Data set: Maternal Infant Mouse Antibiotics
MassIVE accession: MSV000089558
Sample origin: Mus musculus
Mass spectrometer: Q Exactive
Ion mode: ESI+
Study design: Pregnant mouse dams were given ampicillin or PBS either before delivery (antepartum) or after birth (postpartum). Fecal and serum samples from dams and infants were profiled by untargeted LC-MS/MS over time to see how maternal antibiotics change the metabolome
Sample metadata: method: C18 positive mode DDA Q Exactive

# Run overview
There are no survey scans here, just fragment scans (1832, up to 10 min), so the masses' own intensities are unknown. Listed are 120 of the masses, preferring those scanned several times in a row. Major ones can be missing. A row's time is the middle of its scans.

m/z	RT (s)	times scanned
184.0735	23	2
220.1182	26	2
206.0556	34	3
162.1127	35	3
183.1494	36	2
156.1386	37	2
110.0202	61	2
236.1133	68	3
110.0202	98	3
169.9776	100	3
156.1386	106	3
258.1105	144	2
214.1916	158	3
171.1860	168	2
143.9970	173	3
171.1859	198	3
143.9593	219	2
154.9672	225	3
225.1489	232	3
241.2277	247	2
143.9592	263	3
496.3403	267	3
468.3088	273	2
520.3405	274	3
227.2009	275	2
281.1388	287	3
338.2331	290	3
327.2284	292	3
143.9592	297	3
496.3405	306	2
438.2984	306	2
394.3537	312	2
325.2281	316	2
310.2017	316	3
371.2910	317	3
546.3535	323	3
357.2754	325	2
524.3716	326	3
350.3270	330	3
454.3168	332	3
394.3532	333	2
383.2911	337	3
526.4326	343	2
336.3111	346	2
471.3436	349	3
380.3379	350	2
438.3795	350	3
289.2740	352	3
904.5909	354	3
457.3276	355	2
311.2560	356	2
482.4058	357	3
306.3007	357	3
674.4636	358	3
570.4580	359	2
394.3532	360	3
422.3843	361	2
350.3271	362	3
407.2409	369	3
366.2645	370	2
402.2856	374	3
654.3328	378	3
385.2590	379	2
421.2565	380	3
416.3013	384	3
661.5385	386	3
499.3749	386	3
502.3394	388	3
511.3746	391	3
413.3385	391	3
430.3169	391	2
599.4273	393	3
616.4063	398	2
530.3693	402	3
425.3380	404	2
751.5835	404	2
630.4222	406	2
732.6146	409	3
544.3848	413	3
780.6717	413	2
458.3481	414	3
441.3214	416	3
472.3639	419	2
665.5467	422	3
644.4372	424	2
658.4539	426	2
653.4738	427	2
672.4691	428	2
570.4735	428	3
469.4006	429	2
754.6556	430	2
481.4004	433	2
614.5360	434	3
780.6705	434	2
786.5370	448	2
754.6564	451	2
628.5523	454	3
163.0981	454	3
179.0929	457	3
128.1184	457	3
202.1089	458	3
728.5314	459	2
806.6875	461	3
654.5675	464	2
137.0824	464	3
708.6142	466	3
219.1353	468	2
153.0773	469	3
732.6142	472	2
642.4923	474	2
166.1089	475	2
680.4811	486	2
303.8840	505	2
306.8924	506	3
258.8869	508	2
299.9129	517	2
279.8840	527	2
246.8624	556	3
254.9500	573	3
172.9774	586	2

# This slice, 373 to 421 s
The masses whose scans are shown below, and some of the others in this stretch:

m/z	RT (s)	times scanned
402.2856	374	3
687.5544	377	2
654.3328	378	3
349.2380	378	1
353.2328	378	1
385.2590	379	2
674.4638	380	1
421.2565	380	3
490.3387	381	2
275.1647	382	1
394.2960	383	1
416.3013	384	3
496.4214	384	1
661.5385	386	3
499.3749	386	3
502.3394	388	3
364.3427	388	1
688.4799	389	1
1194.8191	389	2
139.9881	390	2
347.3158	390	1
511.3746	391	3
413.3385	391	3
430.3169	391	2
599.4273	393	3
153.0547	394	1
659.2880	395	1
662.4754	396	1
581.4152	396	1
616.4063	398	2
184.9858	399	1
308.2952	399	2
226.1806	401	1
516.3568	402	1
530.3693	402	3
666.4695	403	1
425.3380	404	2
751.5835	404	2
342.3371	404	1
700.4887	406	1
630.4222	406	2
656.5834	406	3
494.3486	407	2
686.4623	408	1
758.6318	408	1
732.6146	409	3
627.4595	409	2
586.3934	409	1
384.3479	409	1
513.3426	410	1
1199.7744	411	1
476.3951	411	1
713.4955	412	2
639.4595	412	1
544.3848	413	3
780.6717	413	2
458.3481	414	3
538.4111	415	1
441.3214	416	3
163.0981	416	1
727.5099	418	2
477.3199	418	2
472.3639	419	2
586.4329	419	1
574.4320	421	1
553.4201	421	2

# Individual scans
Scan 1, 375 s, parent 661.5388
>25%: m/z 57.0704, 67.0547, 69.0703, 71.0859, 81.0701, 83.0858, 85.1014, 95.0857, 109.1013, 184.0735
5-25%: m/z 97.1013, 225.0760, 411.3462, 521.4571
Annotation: C39H74NaO6+; most likely C39H74O6 as [M+Na]+. No structure assigned.
Annotated peaks:
- 57.0704 C4H9+
- 67.0547 C5H7+
- 69.0703 C5H9+
- 71.0859 C5H11+
- 81.0701 C6H9+
- 83.0858 C6H11+
- 85.1014 C6H13+
- 95.0857 C7H11+
- 97.1013 C7H13+
- 109.1013 C8H13+
- 411.3462 C23H48NaO4+
- 521.4571 C33H61O4+

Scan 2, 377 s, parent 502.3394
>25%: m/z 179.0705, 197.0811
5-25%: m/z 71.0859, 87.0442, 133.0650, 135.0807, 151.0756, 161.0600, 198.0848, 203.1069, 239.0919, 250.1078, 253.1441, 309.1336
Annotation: Ion formula probably C26H48NO8+.
Annotated peaks:
- 71.0859 C5H11+
- 87.0442 C4H7O2+
- 133.0650 C9H9O+
- 135.0807 C9H11O+
- 151.0756 C9H11O2+
- 161.0600 C10H9O2+
- 179.0705 C10H11O3+
- 197.0811 C10H13O4+
- 203.1069 C13H15O2+
- 239.0919 C12H15O5+
- 250.1078 C13H16NO4+
- 253.1441 C14H21O4+

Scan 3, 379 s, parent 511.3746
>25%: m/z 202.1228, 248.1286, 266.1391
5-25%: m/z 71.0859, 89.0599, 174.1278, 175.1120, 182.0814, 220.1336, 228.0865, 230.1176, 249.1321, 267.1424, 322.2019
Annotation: Candidate ion formulas, none certain: C28H51N2O6+ 0.62. If C28H51N2O6+: fragment formulas: 322.2019 C18H28NO4+, 266.1391 C14H20NO4+, 248.1286 C14H18NO3+, 230.1176 C14H16NO2+, 228.0865 C10H14NO5+, 220.1336 C13H18NO2+, 202.1228 C13H16NO+, 182.0814 C9H12NO3+, 175.1120 C12H15O+, 174.1278 C12H16N+, 71.0859 C5H11+. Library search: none.

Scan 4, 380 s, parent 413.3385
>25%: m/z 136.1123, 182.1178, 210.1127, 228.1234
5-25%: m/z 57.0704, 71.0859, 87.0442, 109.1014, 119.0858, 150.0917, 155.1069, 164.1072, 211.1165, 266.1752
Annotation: Ion formula probably C23H45N2O4+.
Annotated peaks:
- 57.0704 C4H9+
- 71.0859 C5H11+
- 87.0442 C4H7O2+
- 109.1014 C8H13+
- 119.0858 C9H11+
- 136.1123 C9H14N+
- 150.0917 C9H12NO+
- 155.1069 C9H15O2+
- 164.1072 C10H14NO+
- 182.1178 C10H16NO2+
- 210.1127 C11H16NO3+
- 228.1234 C11H18NO4+

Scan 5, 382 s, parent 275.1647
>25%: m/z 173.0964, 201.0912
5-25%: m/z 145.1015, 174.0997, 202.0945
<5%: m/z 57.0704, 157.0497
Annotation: C17H23O3+; most likely C17H22O3 as [M+H]+. No structure assigned.
Annotated peaks:
- 145.1015 C11H13+
- 173.0964 C12H13O+
- 201.0912 C13H13O2+ (C4H10O lost)

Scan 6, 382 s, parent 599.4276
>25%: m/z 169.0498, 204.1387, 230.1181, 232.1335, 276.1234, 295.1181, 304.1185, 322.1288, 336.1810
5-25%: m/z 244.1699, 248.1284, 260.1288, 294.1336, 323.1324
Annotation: Small ions: 169.0498 C8H9O4+. No confident formula. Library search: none.

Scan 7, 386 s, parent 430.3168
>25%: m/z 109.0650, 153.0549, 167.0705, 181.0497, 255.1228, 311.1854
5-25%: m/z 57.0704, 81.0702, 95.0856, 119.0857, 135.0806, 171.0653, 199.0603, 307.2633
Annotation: C23H44NO6+; most likely C23H40O6 as [M+NH4]+. No structure assigned. A better scan would help confirm this.
Annotated peaks:
- 57.0704 C4H9+
- 81.0702 C6H9+
- 95.0856 C7H11+
- 109.0650 C7H9O+
- 119.0857 C9H11+
- 135.0806 C9H11O+
- 153.0549 C8H9O3+
- 167.0705 C9H11O3+
- 171.0653 C8H11O4+
- 181.0497 C9H9O4+
- 199.0603 C9H11O5+
- 307.2633 C20H35O2+

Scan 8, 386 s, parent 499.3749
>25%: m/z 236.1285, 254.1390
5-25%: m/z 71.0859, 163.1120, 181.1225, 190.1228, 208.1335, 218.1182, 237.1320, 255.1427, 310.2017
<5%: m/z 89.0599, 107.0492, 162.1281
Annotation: Ion formula probably C27H51N2O6+.
Annotated peaks:
- 71.0859 C5H11+
- 107.0492 C7H7O+
- 162.1281 C11H16N+
- 163.1120 C11H15O+
- 181.1225 C11H17O2+
- 190.1228 C12H16NO+
- 208.1335 C12H18NO2+
- 218.1182 C13H16NO2+
- 236.1285 C13H18NO3+
- 254.1390 C13H20NO4+
- 310.2017 C17H28NO4+

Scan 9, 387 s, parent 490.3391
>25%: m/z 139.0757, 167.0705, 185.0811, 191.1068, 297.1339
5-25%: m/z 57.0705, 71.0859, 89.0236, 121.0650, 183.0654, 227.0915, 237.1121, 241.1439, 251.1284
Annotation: C25H48NO8+; most likely C25H44O8 as [M+NH4]+. No structure assigned.
Annotated peaks:
- 57.0705 C4H9+
- 71.0859 C5H11+
- 89.0236 C3H5O3+
- 121.0650 C8H9O+
- 139.0757 C8H11O2+
- 167.0705 C9H11O3+
- 183.0654 C9H11O4+
- 185.0811 C9H13O4+
- 191.1068 C12H15O2+
- 227.0915 C11H15O5+
- 237.1121 C13H17O4+
- 241.1439 C13H21O4+
- 251.1284 C14H19O4+

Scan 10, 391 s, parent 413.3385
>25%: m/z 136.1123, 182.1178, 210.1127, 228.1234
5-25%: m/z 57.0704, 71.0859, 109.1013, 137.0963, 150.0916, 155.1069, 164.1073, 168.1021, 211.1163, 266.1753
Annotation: Ion formula probably C23H45N2O4+.
Annotated peaks:
- 57.0704 C4H9+
- 71.0859 C5H11+
- 109.1013 C8H13+
- 136.1123 C9H14N+
- 137.0963 C9H13O+
- 150.0916 C9H12NO+
- 155.1069 C9H15O2+
- 164.1073 C10H14NO+
- 168.1021 C9H14NO2+
- 182.1178 C10H16NO2+
- 210.1127 C11H16NO3+
- 228.1234 C11H18NO4+

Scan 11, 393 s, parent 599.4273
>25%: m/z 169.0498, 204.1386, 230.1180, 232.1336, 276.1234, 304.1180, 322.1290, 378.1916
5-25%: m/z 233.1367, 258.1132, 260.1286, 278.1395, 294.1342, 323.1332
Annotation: Small ions: 169.0498 C8H9O4+. No confident formula. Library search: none.

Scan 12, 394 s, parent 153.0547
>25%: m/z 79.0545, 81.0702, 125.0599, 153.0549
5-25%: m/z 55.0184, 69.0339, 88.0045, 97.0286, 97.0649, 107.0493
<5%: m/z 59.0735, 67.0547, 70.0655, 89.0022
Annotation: Composition C8H9O3+; not identified further.
Annotated peaks:
- 55.0184 C3H3O+ (C5H6O2 lost)
- 67.0547 C5H7+ (C3H2O3 lost)
- 69.0339 C4H5O+ (C4H4O2 lost)
- 79.0545 C6H7+ (C2H2O3 lost)
- 81.0702 C6H9+ (C2O3 lost)
- 97.0286 C5H5O2+ (C3H4O lost)
- 97.0649 C6H9O+ (C2O2 lost)
- 107.0493 C7H7O+ (CH2O2 lost)
- 125.0599 C7H9O2+ (CO lost)
- 153.0549 precursor

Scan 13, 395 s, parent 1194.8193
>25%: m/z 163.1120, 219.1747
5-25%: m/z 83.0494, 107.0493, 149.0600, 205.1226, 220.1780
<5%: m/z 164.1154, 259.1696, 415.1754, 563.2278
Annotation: Tentatively Antioxidant 1010, CC(C)(C)c1cc(CCC(=O)OCC(COC(=O)CCc2cc(C(C)(C)C)c(O)c(C(C)(C)C)c2)(COC(=O)CCc2cc(C(C)(C)C)c(O)c(C(C)(C)C)c2)COC(=O)CCc2cc(C(C)(C)C)c(O)c(C(C)(C)C)c2)cc(C(C)(C)C)c1O (C73H108O12, [M+NH4]+).
Structure candidates for C73H108O12 [M+NH4]+, most likely first:
- Antioxidant 1010, CC(C)(C)c1cc(CCC(=O)OCC(COC(=O)CCc2cc(C(C)(C)C)c(O)c(C(C)(C)C)c2)(COC(=O)CCc2cc(C(C)(C)C)c(O)c(C(C)(C)C)c2)COC(=O)CCc2cc(C(C)(C)C)c(O)c(C(C)(C)C)c2)cc(C(C)(C)C)c1O: 0.56
- something else: 0.44
Annotated peaks:
- 83.0494 C5H7O+
- 107.0493 C7H7O+
- 149.0600 C9H9O2+
- 163.1120 C11H15O+
- 205.1226 C13H17O2+
- 219.1747 C15H23O+

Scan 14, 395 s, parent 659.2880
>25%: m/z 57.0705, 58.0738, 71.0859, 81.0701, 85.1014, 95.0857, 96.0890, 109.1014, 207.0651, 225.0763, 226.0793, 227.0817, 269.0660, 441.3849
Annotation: C33H50NaO8P2+; most likely C33H50O8P2 as [M+Na]+. No structure assigned. This ion alone may not settle the call.
Annotated peaks:
- 57.0705 C4H9+
- 71.0859 C5H11+
- 81.0701 C6H9+
- 85.1014 C6H13+
- 95.0857 C7H11+
- 109.1014 C8H13+
- 207.0651 C11H11O4+
- 225.0763 C11H13O5+

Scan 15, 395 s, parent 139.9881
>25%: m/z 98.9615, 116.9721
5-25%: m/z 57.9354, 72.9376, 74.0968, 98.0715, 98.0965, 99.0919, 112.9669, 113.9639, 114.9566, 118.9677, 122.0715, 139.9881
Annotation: Reads as inorganic or metal-containing ion.

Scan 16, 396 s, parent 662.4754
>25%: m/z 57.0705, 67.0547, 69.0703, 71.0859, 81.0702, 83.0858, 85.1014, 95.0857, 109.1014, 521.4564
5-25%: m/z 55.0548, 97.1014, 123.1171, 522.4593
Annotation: Level 3: PE 30:1 | C35H68NO8P | [M+H]+.
Annotated peaks:
- 55.0548 C4H7+
- 57.0705 C4H9+
- 67.0547 C5H7+
- 69.0703 C5H9+
- 71.0859 C5H11+
- 81.0702 C6H9+
- 83.0858 C6H11+
- 85.1014 C6H13+
- 95.0857 C7H11+
- 97.1014 C7H13+
- 109.1014 C8H13+
- 123.1171 C9H15+
- 521.4564 C33H61O4+

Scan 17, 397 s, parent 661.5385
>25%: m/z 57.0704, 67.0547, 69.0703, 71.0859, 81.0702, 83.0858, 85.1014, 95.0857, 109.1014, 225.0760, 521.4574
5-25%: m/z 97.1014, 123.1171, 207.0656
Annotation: C39H74NaO6+; most likely C39H74O6 as [M+Na]+. No structure assigned.
Annotated peaks:
- 57.0704 C4H9+
- 67.0547 C5H7+
- 69.0703 C5H9+
- 71.0859 C5H11+
- 81.0702 C6H9+
- 83.0858 C6H11+
- 85.1014 C6H13+
- 95.0857 C7H11+
- 97.1014 C7H13+
- 109.1014 C8H13+
- 123.1171 C9H15+
- 521.4574 C33H61O4+

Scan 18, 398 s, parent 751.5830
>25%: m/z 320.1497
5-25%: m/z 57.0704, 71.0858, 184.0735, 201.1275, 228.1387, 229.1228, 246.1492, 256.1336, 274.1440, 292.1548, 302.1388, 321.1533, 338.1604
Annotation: Small ions: 71.0858 C5H11+, 57.0704 C4H9+. No confident formula. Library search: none.

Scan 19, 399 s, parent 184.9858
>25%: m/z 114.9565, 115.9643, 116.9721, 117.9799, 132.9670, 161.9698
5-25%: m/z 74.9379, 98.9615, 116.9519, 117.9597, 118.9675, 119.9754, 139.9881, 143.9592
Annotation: Reads as inorganic or metal-containing ion.

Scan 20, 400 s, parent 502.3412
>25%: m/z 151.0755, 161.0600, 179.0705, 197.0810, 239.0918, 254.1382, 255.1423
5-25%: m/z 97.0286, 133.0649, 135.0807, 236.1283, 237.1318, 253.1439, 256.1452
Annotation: Small ions: 151.0755 C9H11O2+, 135.0807 C9H11O+, 97.0286 C5H5O2+. No confident formula. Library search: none.

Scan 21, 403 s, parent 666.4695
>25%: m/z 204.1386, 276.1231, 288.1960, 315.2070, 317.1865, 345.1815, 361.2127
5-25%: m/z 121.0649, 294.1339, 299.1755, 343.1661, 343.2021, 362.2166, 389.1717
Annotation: Precursor ion composition C36H64N3O8+; no structure assigned.
Annotated peaks:
- 121.0649 C8H9O+
- 204.1386 C13H18NO+
- 276.1231 C15H18NO4+
- 288.1960 C18H26NO2+
- 294.1339 C15H20NO5+
- 299.1755 C18H23N2O2+
- 315.2070 C19H27N2O2+
- 317.1865 C18H25N2O3+
- 343.1661 C19H23N2O4+
- 343.2021 C20H27N2O3+
- 345.1815 C19H25N2O4+
- 361.2127 C20H29N2O4+

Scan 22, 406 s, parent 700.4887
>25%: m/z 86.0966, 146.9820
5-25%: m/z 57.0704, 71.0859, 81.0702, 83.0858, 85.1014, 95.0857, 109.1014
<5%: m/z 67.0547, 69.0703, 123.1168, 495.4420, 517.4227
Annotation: C36H72NO8P, seen as [M+Na]+: PC 28:0. Sum composition; the individual chains are not resolved.
Annotated peaks:
- 57.0704 C4H9+
- 67.0547 C5H7+
- 69.0703 C5H9+
- 71.0859 C5H11+
- 81.0702 C6H9+
- 83.0858 C6H11+
- 85.1014 C6H13+
- 86.0966 C5H12N+
- 95.0857 C7H11+
- 109.1014 C8H13+
- 123.1168 C9H15+
- 146.9820 C2H5NaO4P+
- 495.4420 C31H59O4+
- 517.4227 C31H58NaO4+

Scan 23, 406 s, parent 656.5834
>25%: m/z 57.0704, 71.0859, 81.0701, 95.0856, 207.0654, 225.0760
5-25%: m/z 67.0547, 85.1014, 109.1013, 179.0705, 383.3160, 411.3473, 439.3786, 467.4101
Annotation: Level 3: TG 36:0 | C39H74O6 | [M+NH4]+. Only the total of carbons and double bonds is known.
Annotated peaks:
- 57.0704 C4H9+
- 67.0547 C5H7+
- 71.0859 C5H11+
- 81.0701 C6H9+
- 85.1014 C6H13+
- 95.0856 C7H11+
- 109.1013 C8H13+
- 179.0705 C10H11O3+
- 383.3160 C23H43O4+
- 411.3473 C25H47O4+
- 439.3786 C27H51O4+
- 467.4101 C29H55O4+

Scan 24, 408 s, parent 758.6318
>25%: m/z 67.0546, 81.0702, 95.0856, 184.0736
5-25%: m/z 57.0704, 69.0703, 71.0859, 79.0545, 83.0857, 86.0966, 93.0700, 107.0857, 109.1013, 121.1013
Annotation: Small ions: 121.1013 C9H13+, 109.1013 C8H13+, 107.0857 C8H11+, 95.0856 C7H11+, 93.0700 C7H9+, 86.0966 C5H12N+, 83.0857 C6H11+, 81.0702 C6H9+, 79.0545 C6H7+, 71.0859 C5H11+, 69.0703 C5H9+, 67.0546 C5H7+, 57.0704 C4H9+. No confident formula. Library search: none.

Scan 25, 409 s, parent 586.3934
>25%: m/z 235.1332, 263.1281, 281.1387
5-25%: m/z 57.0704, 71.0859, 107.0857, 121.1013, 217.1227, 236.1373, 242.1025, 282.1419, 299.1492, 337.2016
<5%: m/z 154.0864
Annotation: Small ions: 121.1013 C9H13+, 107.0857 C8H11+, 71.0859 C5H11+, 57.0704 C4H9+. No confident formula. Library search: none.

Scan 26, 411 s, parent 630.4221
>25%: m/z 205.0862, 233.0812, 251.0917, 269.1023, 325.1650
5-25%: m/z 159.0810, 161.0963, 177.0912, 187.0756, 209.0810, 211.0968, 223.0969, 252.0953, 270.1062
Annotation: No confident formula. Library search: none.

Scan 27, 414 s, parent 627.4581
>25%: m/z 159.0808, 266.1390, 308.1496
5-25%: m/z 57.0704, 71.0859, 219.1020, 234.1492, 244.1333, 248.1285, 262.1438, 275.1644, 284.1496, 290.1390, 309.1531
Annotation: C34H63N2O8+; most likely C34H59NO8 as [M+NH4]+. No structure assigned.
Annotated peaks:
- 57.0704 C4H9+
- 71.0859 C5H11+
- 159.0808 C11H11O+
- 219.1020 C13H15O3+
- 234.1492 C14H20NO2+
- 244.1333 C15H18NO2+
- 248.1285 C14H18NO3+
- 262.1438 C15H20NO3+
- 266.1390 C14H20NO4+
- 275.1644 C17H23O3+
- 284.1496 C14H22NO5+
- 290.1390 C16H20NO4+
- 308.1496 C16H22NO5+

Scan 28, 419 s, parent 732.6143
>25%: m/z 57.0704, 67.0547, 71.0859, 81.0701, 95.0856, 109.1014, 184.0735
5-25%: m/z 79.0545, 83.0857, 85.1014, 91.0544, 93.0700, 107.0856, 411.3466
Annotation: Small ions: 109.1014 C8H13+, 107.0856 C8H11+, 95.0856 C7H11+, 93.0700 C7H9+, 91.0544 C7H7+, 85.1014 C6H13+, 83.0857 C6H11+, 81.0701 C6H9+, 79.0545 C6H7+, 71.0859 C5H11+, 67.0547 C5H7+, 57.0704 C4H9+. No confident formula. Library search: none.

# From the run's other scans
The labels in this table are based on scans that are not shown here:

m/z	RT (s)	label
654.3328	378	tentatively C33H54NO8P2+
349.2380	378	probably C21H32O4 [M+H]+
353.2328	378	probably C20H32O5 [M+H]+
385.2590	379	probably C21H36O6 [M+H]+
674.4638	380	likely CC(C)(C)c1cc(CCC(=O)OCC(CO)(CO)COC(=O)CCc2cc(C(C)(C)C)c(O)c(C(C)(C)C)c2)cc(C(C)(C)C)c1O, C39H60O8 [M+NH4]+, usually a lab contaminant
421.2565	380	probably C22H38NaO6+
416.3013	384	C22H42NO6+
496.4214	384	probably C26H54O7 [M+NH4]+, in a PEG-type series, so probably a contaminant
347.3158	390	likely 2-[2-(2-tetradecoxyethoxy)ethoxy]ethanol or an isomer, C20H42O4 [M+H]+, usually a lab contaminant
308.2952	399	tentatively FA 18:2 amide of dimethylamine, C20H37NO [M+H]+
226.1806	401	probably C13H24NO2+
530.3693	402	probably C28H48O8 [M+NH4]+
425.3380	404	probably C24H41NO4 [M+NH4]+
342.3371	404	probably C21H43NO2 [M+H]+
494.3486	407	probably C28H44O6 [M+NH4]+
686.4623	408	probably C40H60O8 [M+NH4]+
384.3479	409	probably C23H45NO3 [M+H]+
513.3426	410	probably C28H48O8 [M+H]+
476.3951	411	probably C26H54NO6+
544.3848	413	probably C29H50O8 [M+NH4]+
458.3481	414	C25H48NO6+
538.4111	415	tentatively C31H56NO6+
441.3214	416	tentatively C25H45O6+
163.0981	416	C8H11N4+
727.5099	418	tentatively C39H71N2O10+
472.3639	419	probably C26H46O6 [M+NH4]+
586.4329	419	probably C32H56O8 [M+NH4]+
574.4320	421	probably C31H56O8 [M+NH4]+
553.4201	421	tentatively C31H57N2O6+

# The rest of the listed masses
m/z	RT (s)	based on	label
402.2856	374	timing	probably [M+NH4]+ of the molecule that gives 385.2590 (C21H36O6)
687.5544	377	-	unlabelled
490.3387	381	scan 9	probably C25H44O8 [M+NH4]+
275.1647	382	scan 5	probably C17H22O3 [M+H]+
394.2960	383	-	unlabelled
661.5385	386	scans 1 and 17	probably C39H74O6 [M+Na]+
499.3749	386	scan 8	tentatively C27H51N2O6+
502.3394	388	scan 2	tentatively C26H48NO8+
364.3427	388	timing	probably [M+NH4]+ of the molecule that gives 347.3158 (likely 2-[2-(2-tetradecoxyethoxy)ethoxy]ethanol or an isomer), usually a lab contaminant
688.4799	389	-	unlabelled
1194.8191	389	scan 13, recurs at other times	tentatively Antioxidant 1010, C73H108O12 [M+NH4]+, usually a lab contaminant (perhaps background, or a peak's tail)
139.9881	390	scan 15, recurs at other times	probably an inorganic or metal-containing ion (perhaps background, or a peak's tail)
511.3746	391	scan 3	unlabelled
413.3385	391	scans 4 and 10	tentatively C23H45N2O4+
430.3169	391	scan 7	probably C23H40O6 [M+NH4]+
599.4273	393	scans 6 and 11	unlabelled
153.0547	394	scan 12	C8H9O3+
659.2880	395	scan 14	probably C33H50O8P2 [M+Na]+
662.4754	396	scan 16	PE 30:1, C35H68NO8P [M+H]+
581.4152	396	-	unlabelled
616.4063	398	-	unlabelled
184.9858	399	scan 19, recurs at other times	probably an inorganic or metal-containing ion (perhaps background, or a peak's tail)
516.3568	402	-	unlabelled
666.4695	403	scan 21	C36H64N3O8+
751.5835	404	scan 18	unlabelled
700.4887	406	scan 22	putatively PC 28:0, C36H72NO8P [M+Na]+
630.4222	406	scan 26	unlabelled
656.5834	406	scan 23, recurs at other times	TG 36:0, C39H74O6 [M+NH4]+ (perhaps background, or a peak's tail)
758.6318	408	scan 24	unlabelled
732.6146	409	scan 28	unlabelled
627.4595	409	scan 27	probably C34H59NO8 [M+NH4]+
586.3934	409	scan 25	unlabelled
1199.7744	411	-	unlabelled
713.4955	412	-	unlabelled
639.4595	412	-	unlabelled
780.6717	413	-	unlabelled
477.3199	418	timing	probably [M+Na]+ of the molecule that gives 472.3639 (C26H46O6)

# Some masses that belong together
- At 379 s, 2 masses probably come from one molecule, C21H36O6: 385.2590 [M+H]+ and 402.2856 [M+NH4]+.
- At 390 s, 2 masses probably come from one molecule, likely 2-[2-(2-tetradecoxyethoxy)ethoxy]ethanol or an isomer (C20H42O4), usually a lab contaminant: 347.3158 [M+H]+ and 364.3427 [M+NH4]+.
- At 419 s, 2 masses probably come from one molecule, C26H46O6: 472.3639 [M+NH4]+ and 477.3199 [M+Na]+.